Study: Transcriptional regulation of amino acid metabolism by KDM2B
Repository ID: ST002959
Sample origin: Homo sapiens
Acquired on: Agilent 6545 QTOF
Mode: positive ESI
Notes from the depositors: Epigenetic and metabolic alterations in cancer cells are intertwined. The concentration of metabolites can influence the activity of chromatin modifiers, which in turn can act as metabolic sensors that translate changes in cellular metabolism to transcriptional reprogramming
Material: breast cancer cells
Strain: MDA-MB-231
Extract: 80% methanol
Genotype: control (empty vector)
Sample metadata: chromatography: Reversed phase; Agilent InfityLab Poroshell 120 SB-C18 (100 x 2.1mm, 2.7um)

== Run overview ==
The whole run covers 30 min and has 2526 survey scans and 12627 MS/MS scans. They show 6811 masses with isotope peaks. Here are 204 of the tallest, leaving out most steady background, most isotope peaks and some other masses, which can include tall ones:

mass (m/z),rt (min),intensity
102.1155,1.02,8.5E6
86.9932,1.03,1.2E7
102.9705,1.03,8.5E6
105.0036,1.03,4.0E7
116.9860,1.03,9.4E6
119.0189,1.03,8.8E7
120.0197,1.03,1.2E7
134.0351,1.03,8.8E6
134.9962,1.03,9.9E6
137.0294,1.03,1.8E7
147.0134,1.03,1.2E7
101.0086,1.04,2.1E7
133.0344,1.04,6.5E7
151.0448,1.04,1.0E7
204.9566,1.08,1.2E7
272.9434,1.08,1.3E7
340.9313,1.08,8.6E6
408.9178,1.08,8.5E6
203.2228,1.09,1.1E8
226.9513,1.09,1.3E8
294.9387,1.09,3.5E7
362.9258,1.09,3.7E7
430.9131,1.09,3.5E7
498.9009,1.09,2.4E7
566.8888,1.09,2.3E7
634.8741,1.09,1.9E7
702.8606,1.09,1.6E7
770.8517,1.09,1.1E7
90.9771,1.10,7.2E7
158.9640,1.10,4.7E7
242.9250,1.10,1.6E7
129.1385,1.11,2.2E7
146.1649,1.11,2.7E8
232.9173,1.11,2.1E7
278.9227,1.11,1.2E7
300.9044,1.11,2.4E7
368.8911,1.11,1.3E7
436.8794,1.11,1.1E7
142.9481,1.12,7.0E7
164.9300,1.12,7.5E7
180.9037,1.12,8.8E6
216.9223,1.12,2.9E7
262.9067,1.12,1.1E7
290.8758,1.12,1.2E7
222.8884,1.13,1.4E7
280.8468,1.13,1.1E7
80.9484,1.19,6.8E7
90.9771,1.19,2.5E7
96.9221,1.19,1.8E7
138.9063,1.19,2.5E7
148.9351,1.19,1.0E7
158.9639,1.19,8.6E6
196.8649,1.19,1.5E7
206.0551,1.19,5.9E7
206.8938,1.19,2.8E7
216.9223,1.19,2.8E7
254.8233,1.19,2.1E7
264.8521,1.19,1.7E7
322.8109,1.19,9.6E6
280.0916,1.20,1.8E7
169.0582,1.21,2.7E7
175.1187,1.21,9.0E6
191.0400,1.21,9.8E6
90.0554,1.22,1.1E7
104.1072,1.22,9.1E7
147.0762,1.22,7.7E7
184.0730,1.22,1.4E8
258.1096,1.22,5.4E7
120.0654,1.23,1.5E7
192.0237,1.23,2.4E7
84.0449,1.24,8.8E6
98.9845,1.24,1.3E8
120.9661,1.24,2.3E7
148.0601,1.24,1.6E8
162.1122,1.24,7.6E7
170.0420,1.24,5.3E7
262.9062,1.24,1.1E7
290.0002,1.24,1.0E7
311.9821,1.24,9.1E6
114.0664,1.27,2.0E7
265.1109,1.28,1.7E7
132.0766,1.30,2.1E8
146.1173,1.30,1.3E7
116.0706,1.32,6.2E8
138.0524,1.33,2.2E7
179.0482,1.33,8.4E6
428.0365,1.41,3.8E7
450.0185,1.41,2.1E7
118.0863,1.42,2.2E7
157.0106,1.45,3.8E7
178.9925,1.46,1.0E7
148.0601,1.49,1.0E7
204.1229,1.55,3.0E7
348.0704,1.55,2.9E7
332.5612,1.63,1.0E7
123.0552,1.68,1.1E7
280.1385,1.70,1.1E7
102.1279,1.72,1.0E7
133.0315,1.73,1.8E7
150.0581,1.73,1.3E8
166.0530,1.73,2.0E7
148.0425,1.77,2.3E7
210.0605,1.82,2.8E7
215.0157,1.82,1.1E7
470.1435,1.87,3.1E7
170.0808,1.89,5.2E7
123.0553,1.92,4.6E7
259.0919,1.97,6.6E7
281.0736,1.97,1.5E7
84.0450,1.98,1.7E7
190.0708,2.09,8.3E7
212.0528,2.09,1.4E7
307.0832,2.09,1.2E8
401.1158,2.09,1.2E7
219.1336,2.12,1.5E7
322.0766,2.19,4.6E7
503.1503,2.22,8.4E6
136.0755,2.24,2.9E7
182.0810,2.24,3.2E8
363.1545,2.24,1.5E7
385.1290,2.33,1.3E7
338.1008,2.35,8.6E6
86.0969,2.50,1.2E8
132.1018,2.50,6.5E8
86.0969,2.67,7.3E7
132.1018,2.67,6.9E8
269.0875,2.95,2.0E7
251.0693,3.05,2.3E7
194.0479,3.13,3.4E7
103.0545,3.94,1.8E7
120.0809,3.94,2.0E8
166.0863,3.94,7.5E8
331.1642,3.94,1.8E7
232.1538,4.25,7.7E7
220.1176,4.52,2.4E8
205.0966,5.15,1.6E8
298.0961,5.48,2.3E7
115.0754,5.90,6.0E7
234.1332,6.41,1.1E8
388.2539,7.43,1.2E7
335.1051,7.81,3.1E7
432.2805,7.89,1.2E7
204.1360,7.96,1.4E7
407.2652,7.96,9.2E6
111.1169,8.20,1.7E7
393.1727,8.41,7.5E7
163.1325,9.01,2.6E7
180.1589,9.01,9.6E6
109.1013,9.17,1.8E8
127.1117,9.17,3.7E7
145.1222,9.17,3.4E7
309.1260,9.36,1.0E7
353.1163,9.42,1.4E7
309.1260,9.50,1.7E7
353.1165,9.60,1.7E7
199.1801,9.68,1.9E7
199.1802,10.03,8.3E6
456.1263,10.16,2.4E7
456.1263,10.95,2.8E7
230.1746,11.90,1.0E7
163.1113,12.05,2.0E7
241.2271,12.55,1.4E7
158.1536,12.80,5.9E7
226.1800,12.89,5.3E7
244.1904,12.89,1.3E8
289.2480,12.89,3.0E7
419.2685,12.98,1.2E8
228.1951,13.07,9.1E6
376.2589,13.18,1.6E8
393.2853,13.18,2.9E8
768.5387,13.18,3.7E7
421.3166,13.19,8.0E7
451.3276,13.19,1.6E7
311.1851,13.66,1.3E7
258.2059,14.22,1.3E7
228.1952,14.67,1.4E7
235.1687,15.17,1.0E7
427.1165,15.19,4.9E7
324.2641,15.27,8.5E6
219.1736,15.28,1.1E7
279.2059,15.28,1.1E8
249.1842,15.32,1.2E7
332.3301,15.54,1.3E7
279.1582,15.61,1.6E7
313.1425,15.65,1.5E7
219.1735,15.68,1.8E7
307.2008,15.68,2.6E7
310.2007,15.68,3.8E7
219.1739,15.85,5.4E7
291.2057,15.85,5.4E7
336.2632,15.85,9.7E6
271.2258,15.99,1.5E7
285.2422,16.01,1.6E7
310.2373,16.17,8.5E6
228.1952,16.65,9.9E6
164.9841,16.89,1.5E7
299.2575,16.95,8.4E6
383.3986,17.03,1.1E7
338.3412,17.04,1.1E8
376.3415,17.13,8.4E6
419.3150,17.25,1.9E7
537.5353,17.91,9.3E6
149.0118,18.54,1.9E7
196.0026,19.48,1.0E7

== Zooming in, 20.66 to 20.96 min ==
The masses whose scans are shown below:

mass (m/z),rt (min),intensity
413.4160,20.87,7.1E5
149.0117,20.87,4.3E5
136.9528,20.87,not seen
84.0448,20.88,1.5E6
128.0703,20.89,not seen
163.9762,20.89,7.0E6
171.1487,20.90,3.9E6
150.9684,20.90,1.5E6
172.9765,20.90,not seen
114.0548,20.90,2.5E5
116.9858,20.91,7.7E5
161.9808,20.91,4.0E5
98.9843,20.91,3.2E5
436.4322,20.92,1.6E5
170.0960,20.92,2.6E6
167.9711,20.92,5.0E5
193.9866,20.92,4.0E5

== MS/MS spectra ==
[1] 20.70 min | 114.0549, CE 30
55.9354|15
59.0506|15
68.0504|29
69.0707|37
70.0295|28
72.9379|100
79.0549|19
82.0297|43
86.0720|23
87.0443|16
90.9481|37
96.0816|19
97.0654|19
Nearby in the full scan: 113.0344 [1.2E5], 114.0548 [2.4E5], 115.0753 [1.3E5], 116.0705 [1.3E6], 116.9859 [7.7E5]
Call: Best ion formula, uncertain: C5H8NO2+.

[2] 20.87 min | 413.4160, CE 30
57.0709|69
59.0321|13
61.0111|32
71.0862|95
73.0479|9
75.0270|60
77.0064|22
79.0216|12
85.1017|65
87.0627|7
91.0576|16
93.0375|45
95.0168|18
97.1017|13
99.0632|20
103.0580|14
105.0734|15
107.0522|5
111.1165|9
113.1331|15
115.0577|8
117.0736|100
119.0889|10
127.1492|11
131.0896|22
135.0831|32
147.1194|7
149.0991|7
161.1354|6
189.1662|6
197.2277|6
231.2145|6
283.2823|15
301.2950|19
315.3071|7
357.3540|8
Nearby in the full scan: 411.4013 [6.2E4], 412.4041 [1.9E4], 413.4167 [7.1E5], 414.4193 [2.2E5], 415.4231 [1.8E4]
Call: Small ions: 113.1331 C8H17+, 97.1017 C7H13+, 85.1017 C6H13+, 71.0862 C5H11+.

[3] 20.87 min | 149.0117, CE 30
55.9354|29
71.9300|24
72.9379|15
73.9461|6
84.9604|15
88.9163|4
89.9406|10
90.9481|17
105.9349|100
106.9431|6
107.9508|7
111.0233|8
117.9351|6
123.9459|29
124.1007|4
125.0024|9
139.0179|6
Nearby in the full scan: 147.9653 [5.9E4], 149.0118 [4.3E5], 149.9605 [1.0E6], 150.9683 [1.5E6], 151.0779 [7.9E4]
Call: Reads as inorganic or metal-containing ion. (p = 0.80)

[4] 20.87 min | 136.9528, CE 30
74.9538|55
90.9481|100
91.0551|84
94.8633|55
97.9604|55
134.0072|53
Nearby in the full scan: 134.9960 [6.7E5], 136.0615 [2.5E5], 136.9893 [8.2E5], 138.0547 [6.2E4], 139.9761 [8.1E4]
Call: Reads as inorganic or metal-containing ion. (p = 0.65)

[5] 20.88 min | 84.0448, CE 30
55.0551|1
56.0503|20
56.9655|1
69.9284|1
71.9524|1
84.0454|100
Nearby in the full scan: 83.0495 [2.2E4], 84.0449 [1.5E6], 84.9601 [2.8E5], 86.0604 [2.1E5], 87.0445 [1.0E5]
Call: Precursor loses CO to 56.0503. Small ions: 56.0503 C3H6N+.

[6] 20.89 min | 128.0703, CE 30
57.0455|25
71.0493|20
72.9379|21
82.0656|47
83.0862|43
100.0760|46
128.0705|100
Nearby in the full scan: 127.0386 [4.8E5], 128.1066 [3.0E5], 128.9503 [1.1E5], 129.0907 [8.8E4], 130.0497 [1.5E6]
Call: Ion C6H10NO2+, likely [M+H]+ of C6H9NO2; structure open. (p = 0.78).
Chance of each structure for C6H9NO2 [M+H]+:
- 5-hydroxy-4-methyl-2,3-dihydro-1H-pyridin-6-one, CC1=C(O)C(=O)NCC1 12%
- other 88%
Peak assignments:
- 128.0705 = precursor
- 100.0760 = C5H10NO+ (loss of CO)
- 82.0656 = C5H8N+ (loss of CH2O2)
- 71.0493 = C4H7O+ (loss of C2H3NO)

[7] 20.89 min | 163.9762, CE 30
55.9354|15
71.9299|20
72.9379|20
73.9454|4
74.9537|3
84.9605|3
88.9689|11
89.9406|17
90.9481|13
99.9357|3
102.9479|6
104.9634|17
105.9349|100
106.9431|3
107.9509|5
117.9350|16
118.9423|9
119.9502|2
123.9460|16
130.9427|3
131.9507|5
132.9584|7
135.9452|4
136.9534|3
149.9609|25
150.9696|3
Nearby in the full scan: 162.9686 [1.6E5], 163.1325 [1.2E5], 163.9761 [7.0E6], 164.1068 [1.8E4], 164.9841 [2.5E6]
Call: Reads as inorganic or metal-containing ion. (p = 0.80)

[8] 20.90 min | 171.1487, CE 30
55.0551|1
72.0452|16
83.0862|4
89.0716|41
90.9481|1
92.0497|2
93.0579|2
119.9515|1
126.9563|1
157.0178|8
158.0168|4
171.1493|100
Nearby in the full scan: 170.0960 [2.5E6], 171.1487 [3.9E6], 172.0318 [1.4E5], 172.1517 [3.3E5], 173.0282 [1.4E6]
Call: Tentatively 3-Cyclohexyl-1,1-dimethylurea, CN(C)C(=O)NC1CCCCC1 (C9H18N2O, [M+H]+). (p = 0.64).
Chance of each structure for C9H18N2O [M+H]+:
- 3-Cyclohexyl-1,1-dimethylurea, CN(C)C(=O)NC1CCCCC1 64%
- other 36%
Peak assignments:
- 171.1493 = precursor
- 92.0497 = C6H6N+
- 89.0716 = C3H9N2O+ (loss of C6H10)
- 83.0862 = C6H11+ (loss of C3H8N2O)
- 72.0452 = C3H6NO+ (loss of C6H13N)

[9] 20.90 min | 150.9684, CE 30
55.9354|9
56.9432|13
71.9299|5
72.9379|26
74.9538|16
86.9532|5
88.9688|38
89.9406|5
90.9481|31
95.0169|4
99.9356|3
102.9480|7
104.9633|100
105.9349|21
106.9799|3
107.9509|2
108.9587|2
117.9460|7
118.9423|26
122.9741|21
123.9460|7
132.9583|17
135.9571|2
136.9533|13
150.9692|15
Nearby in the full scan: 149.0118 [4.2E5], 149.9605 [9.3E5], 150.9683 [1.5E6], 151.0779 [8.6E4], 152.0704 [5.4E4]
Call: Reads as inorganic or metal-containing ion. (p = 0.80)

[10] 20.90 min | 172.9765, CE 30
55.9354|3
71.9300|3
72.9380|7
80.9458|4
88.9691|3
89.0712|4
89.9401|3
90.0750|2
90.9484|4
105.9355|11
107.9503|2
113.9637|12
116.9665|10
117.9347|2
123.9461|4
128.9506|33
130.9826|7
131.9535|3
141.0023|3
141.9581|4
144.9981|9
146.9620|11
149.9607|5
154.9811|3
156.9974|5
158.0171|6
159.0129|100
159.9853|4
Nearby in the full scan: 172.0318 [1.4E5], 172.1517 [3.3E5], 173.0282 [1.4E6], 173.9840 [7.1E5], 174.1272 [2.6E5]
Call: Reads as inorganic or metal-containing ion. (p = 0.80)

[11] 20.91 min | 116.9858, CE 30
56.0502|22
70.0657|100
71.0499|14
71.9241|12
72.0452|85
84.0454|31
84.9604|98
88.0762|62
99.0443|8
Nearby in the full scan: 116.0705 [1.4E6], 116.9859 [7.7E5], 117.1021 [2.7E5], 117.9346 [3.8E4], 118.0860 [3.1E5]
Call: Precursor loses CH4O to 84.9604.

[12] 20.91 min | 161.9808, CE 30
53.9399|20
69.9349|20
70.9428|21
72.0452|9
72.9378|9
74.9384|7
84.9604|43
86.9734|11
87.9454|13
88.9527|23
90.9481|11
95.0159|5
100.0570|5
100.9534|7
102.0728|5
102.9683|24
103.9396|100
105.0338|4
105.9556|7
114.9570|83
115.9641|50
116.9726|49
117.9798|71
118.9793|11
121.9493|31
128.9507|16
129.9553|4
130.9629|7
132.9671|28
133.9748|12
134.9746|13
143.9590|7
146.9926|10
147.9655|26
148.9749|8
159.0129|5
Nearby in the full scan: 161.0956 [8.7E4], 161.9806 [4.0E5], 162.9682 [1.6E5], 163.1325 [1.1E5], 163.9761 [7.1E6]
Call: Reads as inorganic or metal-containing ion. (p = 0.80)

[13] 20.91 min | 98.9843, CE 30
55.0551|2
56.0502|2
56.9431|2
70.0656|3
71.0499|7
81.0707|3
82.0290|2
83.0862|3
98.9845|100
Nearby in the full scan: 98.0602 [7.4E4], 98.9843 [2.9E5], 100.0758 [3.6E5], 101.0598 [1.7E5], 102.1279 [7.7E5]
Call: No confident match or formula.

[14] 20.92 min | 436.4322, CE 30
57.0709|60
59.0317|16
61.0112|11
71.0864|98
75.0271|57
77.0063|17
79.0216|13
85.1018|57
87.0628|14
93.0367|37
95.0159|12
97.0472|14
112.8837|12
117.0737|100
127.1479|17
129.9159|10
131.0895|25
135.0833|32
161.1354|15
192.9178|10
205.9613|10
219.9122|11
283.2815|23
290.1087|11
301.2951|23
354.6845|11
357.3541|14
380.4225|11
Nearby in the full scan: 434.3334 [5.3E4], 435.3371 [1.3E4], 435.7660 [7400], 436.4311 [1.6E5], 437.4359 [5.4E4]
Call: Small ions: 85.1018 C6H13+, 71.0864 C5H11+.

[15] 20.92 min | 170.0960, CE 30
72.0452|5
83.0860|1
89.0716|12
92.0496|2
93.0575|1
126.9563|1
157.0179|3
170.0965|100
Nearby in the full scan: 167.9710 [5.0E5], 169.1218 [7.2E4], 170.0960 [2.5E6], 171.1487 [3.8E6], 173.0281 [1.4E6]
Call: Ion formula C12H12N+; adduct and structure open.

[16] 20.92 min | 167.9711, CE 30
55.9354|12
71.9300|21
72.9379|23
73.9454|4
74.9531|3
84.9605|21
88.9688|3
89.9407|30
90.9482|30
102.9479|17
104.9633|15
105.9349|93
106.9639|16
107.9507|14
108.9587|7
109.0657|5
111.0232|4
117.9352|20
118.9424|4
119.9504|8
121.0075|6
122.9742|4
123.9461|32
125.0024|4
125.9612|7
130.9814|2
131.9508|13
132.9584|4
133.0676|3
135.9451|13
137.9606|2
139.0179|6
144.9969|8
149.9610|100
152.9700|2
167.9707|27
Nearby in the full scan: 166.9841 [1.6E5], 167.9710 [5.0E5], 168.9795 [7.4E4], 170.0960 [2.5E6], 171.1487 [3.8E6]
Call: Reads as inorganic or metal-containing ion. (p = 0.80)

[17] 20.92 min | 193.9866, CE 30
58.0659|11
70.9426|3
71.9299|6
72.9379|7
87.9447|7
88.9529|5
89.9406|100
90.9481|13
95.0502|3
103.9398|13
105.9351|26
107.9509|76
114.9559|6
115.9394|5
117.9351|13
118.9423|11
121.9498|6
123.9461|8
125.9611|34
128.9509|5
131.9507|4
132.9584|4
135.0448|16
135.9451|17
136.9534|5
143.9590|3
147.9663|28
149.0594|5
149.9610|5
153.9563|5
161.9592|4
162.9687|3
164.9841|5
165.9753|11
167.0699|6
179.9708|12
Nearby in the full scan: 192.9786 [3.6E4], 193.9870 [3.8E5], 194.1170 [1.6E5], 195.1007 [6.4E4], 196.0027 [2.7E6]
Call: Reads as inorganic or metal-containing ion. (p = 0.80)

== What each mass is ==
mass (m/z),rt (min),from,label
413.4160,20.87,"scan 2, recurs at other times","not assigned (perhaps background, or a peak's tail)"
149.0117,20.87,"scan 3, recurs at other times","probably an inorganic or metal-containing ion (perhaps background, or a peak's tail)"
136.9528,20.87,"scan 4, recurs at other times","probably an inorganic or metal-containing ion (not in the survey scan, so doubtful) (perhaps background, or a peak's tail)"
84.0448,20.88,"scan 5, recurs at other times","not assigned (perhaps background, or a peak's tail)"
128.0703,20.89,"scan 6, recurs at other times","probably C6H9NO2 [M+H]+ (not in the survey scan, so doubtful) (perhaps background, or a peak's tail)"
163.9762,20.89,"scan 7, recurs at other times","probably an inorganic or metal-containing ion (perhaps background, or a peak's tail)"
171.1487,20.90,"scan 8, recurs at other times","tentatively 3-Cyclohexyl-1,1-dimethylurea, C9H18N2O [M+H]+ (perhaps background, or a peak's tail)"
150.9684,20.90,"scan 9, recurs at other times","probably an inorganic or metal-containing ion (perhaps background, or a peak's tail)"
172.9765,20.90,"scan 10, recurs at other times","probably an inorganic or metal-containing ion (not in the survey scan, so doubtful) (perhaps background, or a peak's tail)"
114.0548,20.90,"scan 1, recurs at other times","tentatively C5H8NO2+ (perhaps background, or a peak's tail)"
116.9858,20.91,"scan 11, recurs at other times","not assigned (perhaps background, or a peak's tail)"
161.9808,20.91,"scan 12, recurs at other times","probably an inorganic or metal-containing ion (perhaps background, or a peak's tail)"
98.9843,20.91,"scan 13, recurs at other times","not assigned (perhaps background, or a peak's tail)"
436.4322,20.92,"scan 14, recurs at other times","not assigned (perhaps background, or a peak's tail)"
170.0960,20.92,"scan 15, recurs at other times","probably C12H12N+ (perhaps background, or a peak's tail)"
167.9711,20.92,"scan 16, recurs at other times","probably an inorganic or metal-containing ion (perhaps background, or a peak's tail)"
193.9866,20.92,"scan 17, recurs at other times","probably an inorganic or metal-containing ion (perhaps background, or a peak's tail)"